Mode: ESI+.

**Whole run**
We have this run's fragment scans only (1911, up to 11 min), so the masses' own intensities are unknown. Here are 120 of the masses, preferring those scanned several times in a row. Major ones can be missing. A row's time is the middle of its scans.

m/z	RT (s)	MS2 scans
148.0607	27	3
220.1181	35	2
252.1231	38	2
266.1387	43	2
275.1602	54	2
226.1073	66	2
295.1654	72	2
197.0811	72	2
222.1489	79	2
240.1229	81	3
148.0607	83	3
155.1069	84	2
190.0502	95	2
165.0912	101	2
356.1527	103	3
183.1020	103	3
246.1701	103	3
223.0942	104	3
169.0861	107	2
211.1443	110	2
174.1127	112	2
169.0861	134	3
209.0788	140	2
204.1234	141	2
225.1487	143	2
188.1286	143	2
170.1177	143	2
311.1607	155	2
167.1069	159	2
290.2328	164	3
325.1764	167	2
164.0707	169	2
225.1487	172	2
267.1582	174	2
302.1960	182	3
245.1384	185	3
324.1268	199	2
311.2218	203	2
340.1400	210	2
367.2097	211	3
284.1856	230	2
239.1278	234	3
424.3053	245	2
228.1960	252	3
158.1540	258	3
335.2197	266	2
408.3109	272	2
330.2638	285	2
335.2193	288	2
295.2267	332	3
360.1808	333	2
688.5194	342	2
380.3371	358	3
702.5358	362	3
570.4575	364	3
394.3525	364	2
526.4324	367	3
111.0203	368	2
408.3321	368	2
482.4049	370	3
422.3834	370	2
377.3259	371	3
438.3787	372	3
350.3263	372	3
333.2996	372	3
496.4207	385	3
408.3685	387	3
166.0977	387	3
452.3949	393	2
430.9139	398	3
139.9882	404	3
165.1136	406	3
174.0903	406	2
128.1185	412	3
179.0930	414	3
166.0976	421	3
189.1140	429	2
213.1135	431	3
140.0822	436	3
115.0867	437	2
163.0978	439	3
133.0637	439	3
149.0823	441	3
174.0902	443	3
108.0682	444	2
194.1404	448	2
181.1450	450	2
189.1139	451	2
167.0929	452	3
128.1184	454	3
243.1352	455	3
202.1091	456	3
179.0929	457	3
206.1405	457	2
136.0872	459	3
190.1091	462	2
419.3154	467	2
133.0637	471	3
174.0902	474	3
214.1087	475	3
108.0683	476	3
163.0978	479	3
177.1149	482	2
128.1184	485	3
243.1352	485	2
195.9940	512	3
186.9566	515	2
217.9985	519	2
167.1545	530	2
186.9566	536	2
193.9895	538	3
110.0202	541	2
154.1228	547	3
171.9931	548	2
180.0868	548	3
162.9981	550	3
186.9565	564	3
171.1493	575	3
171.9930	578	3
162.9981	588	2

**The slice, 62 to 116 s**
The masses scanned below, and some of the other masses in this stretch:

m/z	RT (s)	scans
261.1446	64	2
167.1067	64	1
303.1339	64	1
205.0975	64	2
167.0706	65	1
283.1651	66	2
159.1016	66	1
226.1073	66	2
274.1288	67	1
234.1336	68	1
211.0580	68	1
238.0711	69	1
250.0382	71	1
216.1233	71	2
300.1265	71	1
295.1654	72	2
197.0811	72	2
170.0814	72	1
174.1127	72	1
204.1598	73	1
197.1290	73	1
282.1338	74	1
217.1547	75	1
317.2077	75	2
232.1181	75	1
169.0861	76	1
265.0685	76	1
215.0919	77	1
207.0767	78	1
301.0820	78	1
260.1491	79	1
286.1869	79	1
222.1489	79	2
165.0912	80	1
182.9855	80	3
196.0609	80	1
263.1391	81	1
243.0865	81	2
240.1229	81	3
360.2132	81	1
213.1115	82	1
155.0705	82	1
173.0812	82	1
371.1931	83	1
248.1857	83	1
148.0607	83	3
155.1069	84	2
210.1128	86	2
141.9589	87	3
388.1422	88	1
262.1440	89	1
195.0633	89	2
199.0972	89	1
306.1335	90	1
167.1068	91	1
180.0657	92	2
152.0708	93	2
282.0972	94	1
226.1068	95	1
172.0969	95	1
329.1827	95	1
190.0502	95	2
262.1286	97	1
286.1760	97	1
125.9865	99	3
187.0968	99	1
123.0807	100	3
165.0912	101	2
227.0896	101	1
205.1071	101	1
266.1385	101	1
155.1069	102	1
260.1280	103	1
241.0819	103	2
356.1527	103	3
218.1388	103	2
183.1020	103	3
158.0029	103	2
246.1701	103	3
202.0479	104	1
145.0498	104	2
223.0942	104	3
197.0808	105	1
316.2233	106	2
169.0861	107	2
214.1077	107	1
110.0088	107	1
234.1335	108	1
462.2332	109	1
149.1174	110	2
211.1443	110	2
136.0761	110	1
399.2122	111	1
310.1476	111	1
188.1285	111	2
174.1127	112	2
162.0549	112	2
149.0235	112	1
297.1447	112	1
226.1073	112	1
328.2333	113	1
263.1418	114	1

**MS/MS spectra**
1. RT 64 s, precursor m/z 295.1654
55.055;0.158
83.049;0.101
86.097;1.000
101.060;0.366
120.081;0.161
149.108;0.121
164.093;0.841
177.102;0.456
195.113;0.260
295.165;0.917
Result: Ion C15H23N2O4+, likely [M+H]+ of C15H22N2O4; structure open. Confidence 0.93.
Structure candidates for C15H22N2O4 [M+H]+, most likely first: 0.17 H-Leu-Tyr-OH, CC(C)CC(N)C(=O)NC(Cc1ccc(O)cc1)C(=O)O; 0.10 Ile-Tyr, CCC(C)C(N)C(=O)NC(Cc1ccc(O)cc1)C(=O)O; 0.73 other
Peak assignments: 295.165: precursor; 195.113: C10H15N2O2+; 177.102: C10H13N2O+; 149.108: C9H13N2+; 120.081: C8H10N+; 101.060: C5H9O2+; 86.097: C5H12N+; 83.049: C5H7O+; 55.055: C4H7+

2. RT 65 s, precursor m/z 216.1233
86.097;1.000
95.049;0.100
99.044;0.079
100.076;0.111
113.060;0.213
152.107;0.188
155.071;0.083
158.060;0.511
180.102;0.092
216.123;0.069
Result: Ion C10H18NO4+, likely [M+H]+ of C10H17NO4; structure open. Confidence 0.87.
Structure candidates for C10H17NO4 [M+H]+, most likely first: 0.09 CC(=O)CCCC(=O)NCCCC(=O)O (in silico); 0.06 Fuscoatramide, CC(=CC(=O)NCCCC(=O)O)CCO; 0.04 CCC(=O)CCC(=O)NCCCC(=O)O (in silico); 0.81 other
Peak assignments: 216.123: precursor; 180.102: C10H14NO2+ (loss of 2 H2O); 155.071: C8H11O3+ (loss of C2H7NO); 152.107: C9H14NO+ (loss of CH2O2 + H2O); 113.060: C6H9O2+; 100.076: C5H10NO+; 99.044: C5H7O2+; 95.049: C6H7O+; 86.097: C5H12N+

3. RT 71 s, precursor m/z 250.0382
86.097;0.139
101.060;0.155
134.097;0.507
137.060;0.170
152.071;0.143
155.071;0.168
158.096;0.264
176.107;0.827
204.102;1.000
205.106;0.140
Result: Fragments with one fitting formula: 155.071 C8H11O3+, 152.071 C8H10NO2+, 101.060 C5H9O2+.

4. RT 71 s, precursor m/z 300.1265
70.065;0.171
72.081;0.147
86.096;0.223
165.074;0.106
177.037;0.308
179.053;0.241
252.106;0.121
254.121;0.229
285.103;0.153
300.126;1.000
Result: Mass differences fit CH2O2 to 254.121. Tentative formulas, best first: C14H22NO4S+, score 0.67. The first would be C14H21NO4S as [M+H]+. Under C14H22NO4S+: assigned ions: 254.121 C13H20NO2S+, 252.106 C13H18NO2S+, 179.053 C10H11OS+, 165.074 C10H13S+, 86.096 C5H12N+, 72.081 C4H10N+, 70.065 C4H8N+.

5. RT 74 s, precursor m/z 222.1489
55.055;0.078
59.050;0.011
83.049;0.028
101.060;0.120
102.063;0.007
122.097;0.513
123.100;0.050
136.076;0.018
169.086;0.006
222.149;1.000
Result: The ion is C13H20NO2+. Confidence 1.00.
Structure candidates for C13H20NO2 [M]+, most likely first: 0.14 Cc1cc(C)[n+](CCCCC(=O)O)c(C)c1 (in silico); 0.86 other
Peak assignments: 222.149: precursor; 122.097: C8H12N+; 101.060: C5H9O2+; 83.049: C5H7O+; 55.055: C4H7+

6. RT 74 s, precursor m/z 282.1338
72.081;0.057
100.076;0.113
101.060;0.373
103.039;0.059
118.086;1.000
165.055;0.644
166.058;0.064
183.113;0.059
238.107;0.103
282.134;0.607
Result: Tentative composition C14H20NO5+. Confidence 0.64.
Peak assignments: 282.134: precursor; 238.107: C12H16NO4+ (loss of C2H4O); 165.055: C9H9O3+; 118.086: C5H12NO2+; 103.039: C4H7O3+; 101.060: C5H9O2+; 100.076: C5H10NO+; 72.081: C4H10N+

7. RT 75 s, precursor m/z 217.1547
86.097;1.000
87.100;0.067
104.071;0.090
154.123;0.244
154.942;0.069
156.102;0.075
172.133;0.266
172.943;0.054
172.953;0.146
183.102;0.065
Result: Tentative composition C10H21N2O3+. Confidence 0.83.
Peak assignments: 172.133: C9H18NO2+ (loss of CH3NO); 156.102: C8H14NO2+ (loss of C2H7NO); 154.123: C9H16NO+ (loss of CH5NO2); 104.071: C4H10NO2+; 86.097: C5H12N+

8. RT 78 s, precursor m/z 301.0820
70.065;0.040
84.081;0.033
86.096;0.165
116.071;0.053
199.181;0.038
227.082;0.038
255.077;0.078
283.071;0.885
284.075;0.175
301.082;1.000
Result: Ion C15H13N2O5+, likely [M+H]+ of C15H12N2O5; structure open. Confidence 0.79.
Structure candidates for C15H12N2O5 [M+H]+, most likely first: 0.44 CN(C)c1ccc2nc3c(C(=O)O)cc(=O)c(O)c-3oc2c1; 0.56 other
Peak assignments: 301.082: precursor; 283.071: C15H11N2O4+ (loss of H2O); 255.077: C14H11N2O3+ (loss of CH2O2); 227.082: C13H11N2O2+ (loss of C2H2O3)

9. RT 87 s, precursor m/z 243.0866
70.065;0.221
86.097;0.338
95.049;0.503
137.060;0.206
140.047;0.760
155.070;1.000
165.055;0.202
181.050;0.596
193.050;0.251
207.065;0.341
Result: Mass differences fit 2 H2O to 207.065. Fragments with one fitting formula: 155.070 C8H11O3+, 95.049 C6H7O+, 70.065 C4H8N+. Often a marker: 70.065 (proline immonium); isomers are possible.

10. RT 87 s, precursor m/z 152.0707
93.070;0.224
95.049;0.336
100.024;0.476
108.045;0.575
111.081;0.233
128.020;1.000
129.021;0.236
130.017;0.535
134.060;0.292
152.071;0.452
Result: The ion is C8H10NO2+. Possibly formed in the source.

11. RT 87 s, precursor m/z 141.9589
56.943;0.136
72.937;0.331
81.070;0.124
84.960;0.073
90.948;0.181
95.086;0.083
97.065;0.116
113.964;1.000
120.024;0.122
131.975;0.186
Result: Reads as inorganic or metal-containing ion. Confidence 0.80.

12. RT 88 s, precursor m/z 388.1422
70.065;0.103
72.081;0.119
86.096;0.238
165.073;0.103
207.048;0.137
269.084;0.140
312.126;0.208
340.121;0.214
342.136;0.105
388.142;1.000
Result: Mass differences fit CH2O2 to 342.136. Tentative formulas, best first: C17H26NO7S+, score 0.53; C19H23N3O4P+, score 0.46. The first would be C17H25NO7S as [M+H]+. Under C17H26NO7S+: assigned product ions: 342.136 C16H24NO5S+, 340.121 C16H22NO5S+, 312.126 C15H22NO4S+, 269.084 C13H17O4S+, 207.048 C11H11O2S+, 165.073 C10H13S+, 86.096 C5H12N+, 72.081 C4H10N+, 70.065 C4H8N+.

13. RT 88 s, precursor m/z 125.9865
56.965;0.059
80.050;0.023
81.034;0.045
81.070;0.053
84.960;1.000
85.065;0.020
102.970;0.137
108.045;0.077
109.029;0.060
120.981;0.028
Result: Reads as calcium adduct ion (CaC3H4NO2+). Confidence 0.65.

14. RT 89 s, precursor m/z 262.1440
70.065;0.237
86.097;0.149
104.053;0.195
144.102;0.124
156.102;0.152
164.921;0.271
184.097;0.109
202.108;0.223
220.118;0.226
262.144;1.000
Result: Ion C15H20NO3+, likely [M+H]+ of C15H19NO3; structure open. Confidence 0.76.
Peak assignments: 262.144: precursor; 184.097: C9H14NO3+ (loss of C6H6); 156.102: C8H14NO2+; 144.102: C7H14NO2+; 86.097: C5H12N+; 70.065: C4H8N+

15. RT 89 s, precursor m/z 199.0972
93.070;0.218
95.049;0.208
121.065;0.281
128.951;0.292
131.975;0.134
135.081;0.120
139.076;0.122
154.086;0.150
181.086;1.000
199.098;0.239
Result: Ion C10H15O4+, likely [M+H]+ of C10H14O4; structure open. Confidence 0.91.
Peak assignments: 199.098: precursor; 181.086: C10H13O3+ (loss of H2O); 139.076: C8H11O2+ (loss of C2H4O2); 135.081: C9H11O+ (loss of CH2O2 + H2O); 121.065: C8H9O+ (loss of C2H6O3); 95.049: C6H7O+; 93.070: C7H9+

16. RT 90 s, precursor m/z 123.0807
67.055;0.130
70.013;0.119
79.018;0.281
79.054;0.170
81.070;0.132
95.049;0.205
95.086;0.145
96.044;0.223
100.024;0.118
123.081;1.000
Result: Ion C8H11O+, likely [M+H]+ of C8H10O; structure open. Confidence 0.82.
Structure candidates for C8H10O [M+H]+, most likely first: 0.12 1-Phenylethanol, CC(O)c1ccccc1; 0.05 2-Phenylethanol, OCCc1ccccc1; 0.05 2-Methylbenzyl alcohol, Cc1ccccc1CO; 0.78 other
Peak assignments: 123.081: precursor; 95.086: C7H11+ (loss of CO); 95.049: C6H7O+ (loss of C2H4); 81.070: C6H9+ (loss of C2H2O); 79.054: C6H7+ (loss of C2H4O); 79.018: C5H3O+ (loss of C3H8); 67.055: C5H7+ (loss of C3H4O)

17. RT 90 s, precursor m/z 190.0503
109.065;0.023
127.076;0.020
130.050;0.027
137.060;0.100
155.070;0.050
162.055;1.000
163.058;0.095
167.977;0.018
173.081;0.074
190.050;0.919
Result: [M+H]+ of C10H7NO3; best candidate, uncertain: Kynurenic acid, O=C(O)c1cc(=O)c2ccccc2[nH]1. Confidence 0.63.
Structure candidates for C10H7NO3 [M+H]+, most likely first: 0.63 Kynurenic acid, O=C(O)c1cc(=O)c2ccccc2[nH]1; 0.06 8-hydroxy-2-quinolinecarboxylic acid, O=C(O)c1ccc2cccc(O)c2n1; 0.31 other
Peak assignments: 190.050: precursor; 162.055: C9H8NO2+ (loss of CO)

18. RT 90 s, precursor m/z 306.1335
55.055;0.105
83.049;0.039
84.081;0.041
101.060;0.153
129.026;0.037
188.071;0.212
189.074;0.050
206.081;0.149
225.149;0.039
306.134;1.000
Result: Tentative composition C16H20NO5+. Confidence 0.74.
Peak assignments: 306.134: precursor; 206.081: C11H12NO3+; 188.071: C11H10NO2+; 101.060: C5H9O2+; 84.081: C5H10N+; 83.049: C5H7O+; 55.055: C4H7+

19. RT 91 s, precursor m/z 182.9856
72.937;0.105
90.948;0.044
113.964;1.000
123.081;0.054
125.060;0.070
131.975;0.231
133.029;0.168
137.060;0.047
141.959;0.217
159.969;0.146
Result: Reads as inorganic or metal-containing ion. Confidence 0.80.

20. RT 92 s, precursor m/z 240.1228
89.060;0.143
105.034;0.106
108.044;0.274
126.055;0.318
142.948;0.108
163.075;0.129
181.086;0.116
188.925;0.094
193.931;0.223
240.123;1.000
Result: Tentative composition C12H18NO4+. Confidence 0.59.
Peak assignments: 240.123: precursor; 181.086: C10H13O3+ (loss of C2H5NO); 163.075: C10H11O2+ (loss of C2H7NO2); 126.055: C6H8NO2+; 108.044: C6H6NO+; 105.034: C7H5O+; 89.060: C4H9O2+

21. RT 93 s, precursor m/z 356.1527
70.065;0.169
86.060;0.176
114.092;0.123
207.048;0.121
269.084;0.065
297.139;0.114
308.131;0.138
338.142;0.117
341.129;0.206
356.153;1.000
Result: Ion C17H26NO5S+, likely [M+H]+ of C17H25NO5S; structure open. Confidence 0.91.
Peak assignments: 356.153: precursor; 341.129: C16H23NO5S+•; 338.142: C17H24NO4S+ (loss of H2O); 308.131: C16H22NO3S+ (loss of CH4O2); 297.139: C15H23NO3S+•; 269.084: C13H17O4S+ (loss of C4H9NO); 207.048: C11H11O2S+; 114.092: C6H12NO+; 86.060: C4H8NO+; 70.065: C4H8N+

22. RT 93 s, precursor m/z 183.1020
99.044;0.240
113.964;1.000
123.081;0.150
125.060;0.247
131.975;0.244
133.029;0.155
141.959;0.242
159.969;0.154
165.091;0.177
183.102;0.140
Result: Ion C10H15O3+, likely [M+H]+ of C10H14O3; structure open. Much of the strong signal is not assigned to this ion.

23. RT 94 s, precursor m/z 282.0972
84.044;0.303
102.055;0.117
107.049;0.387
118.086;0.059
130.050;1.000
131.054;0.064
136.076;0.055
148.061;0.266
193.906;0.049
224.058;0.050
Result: Ion C13H16NO6+, likely [M+H]+ of C13H15NO6; structure open. Confidence 0.98.
Structure candidates for C13H15NO6 [M+H]+, most likely first: 0.44 4-Hydroxyphenylacetylglutamate, O=C(O)CCC(NC(=O)Cc1ccc(O)cc1)C(=O)O; 0.56 other
Peak assignments: 148.061: C5H10NO4+; 136.076: C8H10NO+; 130.050: C5H8NO3+; 118.086: C5H12NO2+; 107.049: C7H7O+; 102.055: C4H8NO2+; 84.044: C4H6NO+

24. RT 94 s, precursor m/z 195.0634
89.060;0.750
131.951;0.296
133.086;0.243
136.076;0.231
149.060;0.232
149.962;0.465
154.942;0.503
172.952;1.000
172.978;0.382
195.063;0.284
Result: Tentative composition C8H12NaO4+. Another ion of the same compound would help confirm this. Much of the strong signal is not assigned to this ion.

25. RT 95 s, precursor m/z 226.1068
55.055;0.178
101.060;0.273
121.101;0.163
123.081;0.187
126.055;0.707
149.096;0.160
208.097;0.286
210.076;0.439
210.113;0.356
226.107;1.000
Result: The ion is C11H16NO4+. This scan alone may not settle the call. Confidence 0.96.
Peak assignments: 226.107: precursor; 210.076: C10H12NO4+ (loss of CH4); 208.097: C11H14NO3+ (loss of H2O); 149.096: C10H13O+ (loss of CH3NO3); 126.055: C6H8NO2+; 123.081: C8H11O+; 121.101: C9H13+; 101.060: C5H9O2+; 55.055: C4H7+

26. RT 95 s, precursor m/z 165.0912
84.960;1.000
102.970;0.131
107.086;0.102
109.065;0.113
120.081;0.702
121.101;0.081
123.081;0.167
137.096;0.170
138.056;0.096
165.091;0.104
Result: Mass differences fit CO to 137.096, C2H2O to 123.081. Fragments with one fitting formula: 137.096 C9H13O+, 123.081 C8H11O+, 121.101 C9H13+, 120.081 C8H10N+, 109.065 C7H9O+, 107.086 C8H11+. Often a marker: 120.081 (phenylalanine immonium); isomers are possible.

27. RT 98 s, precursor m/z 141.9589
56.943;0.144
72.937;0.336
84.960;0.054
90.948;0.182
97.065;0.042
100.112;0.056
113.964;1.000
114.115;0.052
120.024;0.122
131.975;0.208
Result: Reads as inorganic or metal-containing ion. Confidence 0.80.

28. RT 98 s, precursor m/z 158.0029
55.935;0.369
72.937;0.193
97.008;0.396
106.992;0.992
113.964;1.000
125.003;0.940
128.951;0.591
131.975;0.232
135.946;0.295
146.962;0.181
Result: Reads as iron adduct ion (FeC5H10O2+). Confidence 0.97.

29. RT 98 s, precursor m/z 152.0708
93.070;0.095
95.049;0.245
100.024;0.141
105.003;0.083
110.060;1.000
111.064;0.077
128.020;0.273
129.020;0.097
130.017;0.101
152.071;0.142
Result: The ion is C8H10NO2+. Confidence 1.00. Likely class: Phenols. Possibly formed in the source.
Peak assignments: 152.071: precursor; 110.060: C6H8NO+ (loss of C2H2O); 95.049: C6H7O+ (loss of C2H3NO); 93.070: C7H9+ (loss of CHNO2)

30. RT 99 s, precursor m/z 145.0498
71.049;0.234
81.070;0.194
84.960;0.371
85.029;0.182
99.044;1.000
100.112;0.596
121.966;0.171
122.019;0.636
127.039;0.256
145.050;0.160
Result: The ion is C6H9O4+.

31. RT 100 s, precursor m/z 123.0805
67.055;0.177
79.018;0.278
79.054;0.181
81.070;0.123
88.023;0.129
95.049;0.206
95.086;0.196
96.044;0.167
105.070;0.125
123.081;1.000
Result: Ion C8H11O+, likely [M+H]+ of C8H10O; structure open. Confidence 0.83.
Structure candidates for C8H10O [M+H]+, most likely first: 0.12 1-Phenylethanol, CC(O)c1ccccc1; 0.05 2-Phenylethanol, OCCc1ccccc1; 0.05 2-Methylbenzyl alcohol, Cc1ccccc1CO; 0.78 other
Peak assignments: 123.081: precursor; 105.070: C8H9+ (loss of H2O); 95.086: C7H11+ (loss of CO); 95.049: C6H7O+ (loss of C2H4); 81.070: C6H9+ (loss of C2H2O); 79.054: C6H7+ (loss of C2H4O); 79.018: C5H3O+ (loss of C3H8); 67.055: C5H7+ (loss of C3H4O)

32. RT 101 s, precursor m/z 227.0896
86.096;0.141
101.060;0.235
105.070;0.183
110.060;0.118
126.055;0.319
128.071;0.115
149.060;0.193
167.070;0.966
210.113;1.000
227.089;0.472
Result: Fragments with one fitting formula: 110.060 C6H8NO+, 105.070 C8H9+, 101.060 C5H9O2+.

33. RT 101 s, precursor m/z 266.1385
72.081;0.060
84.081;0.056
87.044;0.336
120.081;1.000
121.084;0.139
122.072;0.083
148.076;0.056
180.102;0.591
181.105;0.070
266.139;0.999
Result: The ion is C14H20NO4+. Confidence 1.00.
Peak assignments: 266.139: precursor; 180.102: C10H14NO2+ (loss of C4H6O2); 148.076: C9H10NO+; 120.081: C8H10N+; 87.044: C4H7O2+; 84.081: C5H10N+; 72.081: C4H10N+

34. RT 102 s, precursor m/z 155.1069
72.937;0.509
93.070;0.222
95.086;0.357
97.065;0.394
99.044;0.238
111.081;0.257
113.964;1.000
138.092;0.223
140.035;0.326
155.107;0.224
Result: Ion C9H15O2+, likely [M+H]+ of C9H14O2; structure open.

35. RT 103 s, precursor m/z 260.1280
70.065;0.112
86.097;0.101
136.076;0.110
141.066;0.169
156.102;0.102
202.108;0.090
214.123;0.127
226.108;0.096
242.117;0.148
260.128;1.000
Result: Ion C15H18NO3+, likely [M+H]+ of C15H17NO3; structure open. Confidence 0.73.
Peak assignments: 260.128: precursor; 242.117: C15H16NO2+ (loss of H2O); 214.123: C14H16NO+ (loss of CH2O2); 156.102: C8H14NO2+; 136.076: C8H10NO+; 86.097: C5H12N+; 70.065: C4H8N+

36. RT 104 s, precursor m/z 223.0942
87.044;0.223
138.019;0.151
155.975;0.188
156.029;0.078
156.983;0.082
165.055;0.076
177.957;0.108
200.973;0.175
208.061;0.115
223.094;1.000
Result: Fragments with one fitting formula: 87.044 C4H7O2+.

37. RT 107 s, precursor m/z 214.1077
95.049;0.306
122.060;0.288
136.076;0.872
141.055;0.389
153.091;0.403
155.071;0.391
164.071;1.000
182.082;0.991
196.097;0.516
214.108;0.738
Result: The ion is C10H16NO4+. Confidence 1.00.
Peak assignments: 214.108: precursor; 196.097: C10H14NO3+ (loss of H2O); 182.082: C9H12NO3+ (loss of CH4O); 164.071: C9H10NO2+; 155.071: C8H11O3+ (loss of C2H5NO); 153.091: C9H13O2+ (loss of CH3NO2); 141.055: C7H9O3+ (loss of C3H7NO); 136.076: C8H10NO+ (loss of C2H6O3); 122.060: C7H8NO+ (loss of C3H8O3); 95.049: C6H7O+

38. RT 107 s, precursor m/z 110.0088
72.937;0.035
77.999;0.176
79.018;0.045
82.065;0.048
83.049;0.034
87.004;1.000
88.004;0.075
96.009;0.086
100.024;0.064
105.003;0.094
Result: Reads as magnesium adduct ion (MgC3H4NO2+). Confidence 0.94.

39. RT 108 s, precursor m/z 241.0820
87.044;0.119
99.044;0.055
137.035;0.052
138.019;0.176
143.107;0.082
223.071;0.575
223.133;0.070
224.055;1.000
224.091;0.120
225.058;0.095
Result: Ion C10H13N2O5+, likely [M+H]+ of C10H12N2O5; structure open. Confidence 0.84.
Peak assignments: 224.055: C10H10NO5+ (loss of NH3); 223.071: C10H11N2O4+ (loss of H2O); 138.019: C6H4NO3+; 137.035: C6H5N2O2+; 99.044: C5H7O2+; 87.044: C4H7O2+

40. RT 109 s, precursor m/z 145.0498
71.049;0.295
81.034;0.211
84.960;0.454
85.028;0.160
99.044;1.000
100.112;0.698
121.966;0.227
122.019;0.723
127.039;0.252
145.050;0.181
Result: The ion is C6H9O4+. Much of the strong signal is not assigned to this ion.

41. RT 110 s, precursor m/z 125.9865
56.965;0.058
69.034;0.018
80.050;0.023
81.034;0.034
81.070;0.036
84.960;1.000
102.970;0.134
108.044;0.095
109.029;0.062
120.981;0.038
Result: Reads as calcium adduct ion (CaC3H4NO2+). Confidence 0.65.

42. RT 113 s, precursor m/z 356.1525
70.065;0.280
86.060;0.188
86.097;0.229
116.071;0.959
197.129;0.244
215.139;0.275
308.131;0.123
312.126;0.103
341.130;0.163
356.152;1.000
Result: Ion C17H26NO5S+, likely [M+H]+ of C17H25NO5S; structure open. This scan alone may not settle the call. Confidence 0.81.
Peak assignments: 356.152: precursor; 341.130: C16H23NO5S+•; 312.126: C15H22NO4S+ (loss of C2H4O); 308.131: C16H22NO3S+ (loss of CH4O2); 116.071: C5H10NO2+; 86.097: C5H12N+; 86.060: C4H8NO+; 70.065: C4H8N+

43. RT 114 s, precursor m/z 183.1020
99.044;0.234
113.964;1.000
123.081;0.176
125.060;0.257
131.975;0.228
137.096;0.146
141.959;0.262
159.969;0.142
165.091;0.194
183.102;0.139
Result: Ion C10H15O3+, likely [M+H]+ of C10H14O3; structure open. Much of the strong signal is not assigned to this ion.

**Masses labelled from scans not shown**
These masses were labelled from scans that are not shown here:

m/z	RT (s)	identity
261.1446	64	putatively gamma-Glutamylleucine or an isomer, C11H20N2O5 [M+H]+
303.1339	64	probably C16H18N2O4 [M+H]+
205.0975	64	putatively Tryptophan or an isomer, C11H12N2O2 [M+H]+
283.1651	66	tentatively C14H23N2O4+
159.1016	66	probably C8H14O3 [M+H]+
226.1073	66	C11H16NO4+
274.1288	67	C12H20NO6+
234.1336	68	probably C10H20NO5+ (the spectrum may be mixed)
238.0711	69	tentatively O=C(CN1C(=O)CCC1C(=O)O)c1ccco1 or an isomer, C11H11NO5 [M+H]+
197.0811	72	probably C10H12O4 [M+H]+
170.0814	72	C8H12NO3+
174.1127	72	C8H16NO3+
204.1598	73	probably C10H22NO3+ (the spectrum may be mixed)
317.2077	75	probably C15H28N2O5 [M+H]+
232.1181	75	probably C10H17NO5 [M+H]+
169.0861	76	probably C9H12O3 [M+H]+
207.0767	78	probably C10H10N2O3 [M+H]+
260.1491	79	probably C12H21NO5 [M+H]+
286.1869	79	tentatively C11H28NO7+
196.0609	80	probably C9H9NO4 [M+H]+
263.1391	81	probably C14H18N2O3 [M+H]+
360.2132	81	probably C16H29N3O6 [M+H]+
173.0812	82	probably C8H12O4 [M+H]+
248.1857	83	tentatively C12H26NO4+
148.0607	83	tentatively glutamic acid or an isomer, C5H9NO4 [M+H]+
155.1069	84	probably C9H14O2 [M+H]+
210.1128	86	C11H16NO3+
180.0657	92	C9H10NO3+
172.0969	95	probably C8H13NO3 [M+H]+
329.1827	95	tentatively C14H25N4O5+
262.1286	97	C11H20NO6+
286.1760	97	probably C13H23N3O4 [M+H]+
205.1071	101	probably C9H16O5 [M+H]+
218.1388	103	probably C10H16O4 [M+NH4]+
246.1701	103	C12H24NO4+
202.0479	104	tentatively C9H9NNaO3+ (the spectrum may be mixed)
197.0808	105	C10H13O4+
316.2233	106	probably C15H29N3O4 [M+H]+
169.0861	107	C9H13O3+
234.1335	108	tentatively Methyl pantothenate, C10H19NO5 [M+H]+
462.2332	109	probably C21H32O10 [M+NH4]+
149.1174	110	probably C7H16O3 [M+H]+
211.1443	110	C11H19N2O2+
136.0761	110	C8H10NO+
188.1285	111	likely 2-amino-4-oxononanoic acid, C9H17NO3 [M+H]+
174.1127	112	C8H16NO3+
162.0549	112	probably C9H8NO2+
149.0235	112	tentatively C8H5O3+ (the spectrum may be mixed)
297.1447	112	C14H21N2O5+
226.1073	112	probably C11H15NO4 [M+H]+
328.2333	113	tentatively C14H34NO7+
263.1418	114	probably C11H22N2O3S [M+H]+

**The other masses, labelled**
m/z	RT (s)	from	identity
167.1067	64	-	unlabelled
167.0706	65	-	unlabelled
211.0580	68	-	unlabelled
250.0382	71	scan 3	unlabelled
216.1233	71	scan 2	probably C10H17NO4 [M+H]+
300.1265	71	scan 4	unlabelled
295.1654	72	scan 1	probably C15H22N2O4 [M+H]+
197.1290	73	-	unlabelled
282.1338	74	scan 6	tentatively C14H20NO5+
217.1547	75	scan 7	tentatively C10H21N2O3+
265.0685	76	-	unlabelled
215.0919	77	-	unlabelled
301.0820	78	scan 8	probably C15H12N2O5 [M+H]+
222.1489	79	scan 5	C13H20NO2+
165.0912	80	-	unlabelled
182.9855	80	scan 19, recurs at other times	probably an inorganic or metal-containing ion (perhaps background, or a peak's tail)
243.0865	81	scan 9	unlabelled
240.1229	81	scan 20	tentatively C12H18NO4+
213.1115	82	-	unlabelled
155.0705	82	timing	probably [M+H-H2O]+ of the molecule that gives 173.0812 (C8H12O4)
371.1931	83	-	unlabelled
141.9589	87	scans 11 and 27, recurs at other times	probably an inorganic or metal-containing ion (perhaps background, or a peak's tail)
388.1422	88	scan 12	unlabelled
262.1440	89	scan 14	probably C15H19NO3 [M+H]+
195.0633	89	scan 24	tentatively C8H12NaO4+ (the spectrum may be mixed)
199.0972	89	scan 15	probably C10H14O4 [M+H]+
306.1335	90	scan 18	tentatively C16H20NO5+
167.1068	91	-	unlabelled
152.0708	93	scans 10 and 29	probably C8H10NO2+
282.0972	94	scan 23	probably C13H15NO6 [M+H]+
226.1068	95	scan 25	probably C11H16NO4+
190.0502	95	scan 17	tentatively Kynurenic acid, C10H7NO3 [M+H]+
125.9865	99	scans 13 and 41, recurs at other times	probably a calcium adduct ion (perhaps background, or a peak's tail)
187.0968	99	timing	probably [M+H-H2O]+ of the molecule that gives 205.1071 (C9H16O5)
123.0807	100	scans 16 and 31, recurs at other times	probably C8H10O [M+H]+ (perhaps background, or a peak's tail)
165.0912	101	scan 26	unlabelled
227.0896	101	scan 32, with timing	probably [M+Na]+ of the molecule that gives 205.1071 (C9H16O5)
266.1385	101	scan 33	C14H20NO4+
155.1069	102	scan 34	probably C9H14O2 [M+H]+
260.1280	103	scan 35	probably C15H17NO3 [M+H]+
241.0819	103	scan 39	probably C10H12N2O5 [M+H]+
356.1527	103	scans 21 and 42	probably C17H25NO5S [M+H]+
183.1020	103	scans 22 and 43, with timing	probably [M+H-H2O]+ of the molecule that gives 218.1388 (C10H16O4)
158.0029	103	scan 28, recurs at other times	probably an iron adduct ion (perhaps background, or a peak's tail)
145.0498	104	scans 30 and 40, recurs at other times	probably C6H9O4+ (perhaps background, or a peak's tail)
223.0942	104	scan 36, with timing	probably [M+Na]+ of the molecule that gives 218.1388 (C10H16O4)
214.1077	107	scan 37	C10H16NO4+
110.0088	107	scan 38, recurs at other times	probably a magnesium adduct ion (perhaps background, or a peak's tail)
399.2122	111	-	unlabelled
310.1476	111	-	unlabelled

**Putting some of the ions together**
- At 82 s, 2 masses probably come from one molecule, C8H12O4: 173.0812 [M+H]+ and 155.0705 [M+H-H2O]+.
- At 101 s, 3 masses probably come from one molecule, C9H16O5: 205.1071 [M+H]+, 227.0896 [M+Na]+ and 187.0968 [M+H-H2O]+.
- At 103 s, 3 masses probably come from one molecule, C10H16O4: 218.1388 [M+NH4]+, 223.0942 [M+Na]+ and 183.1020 [M+H-H2O]+.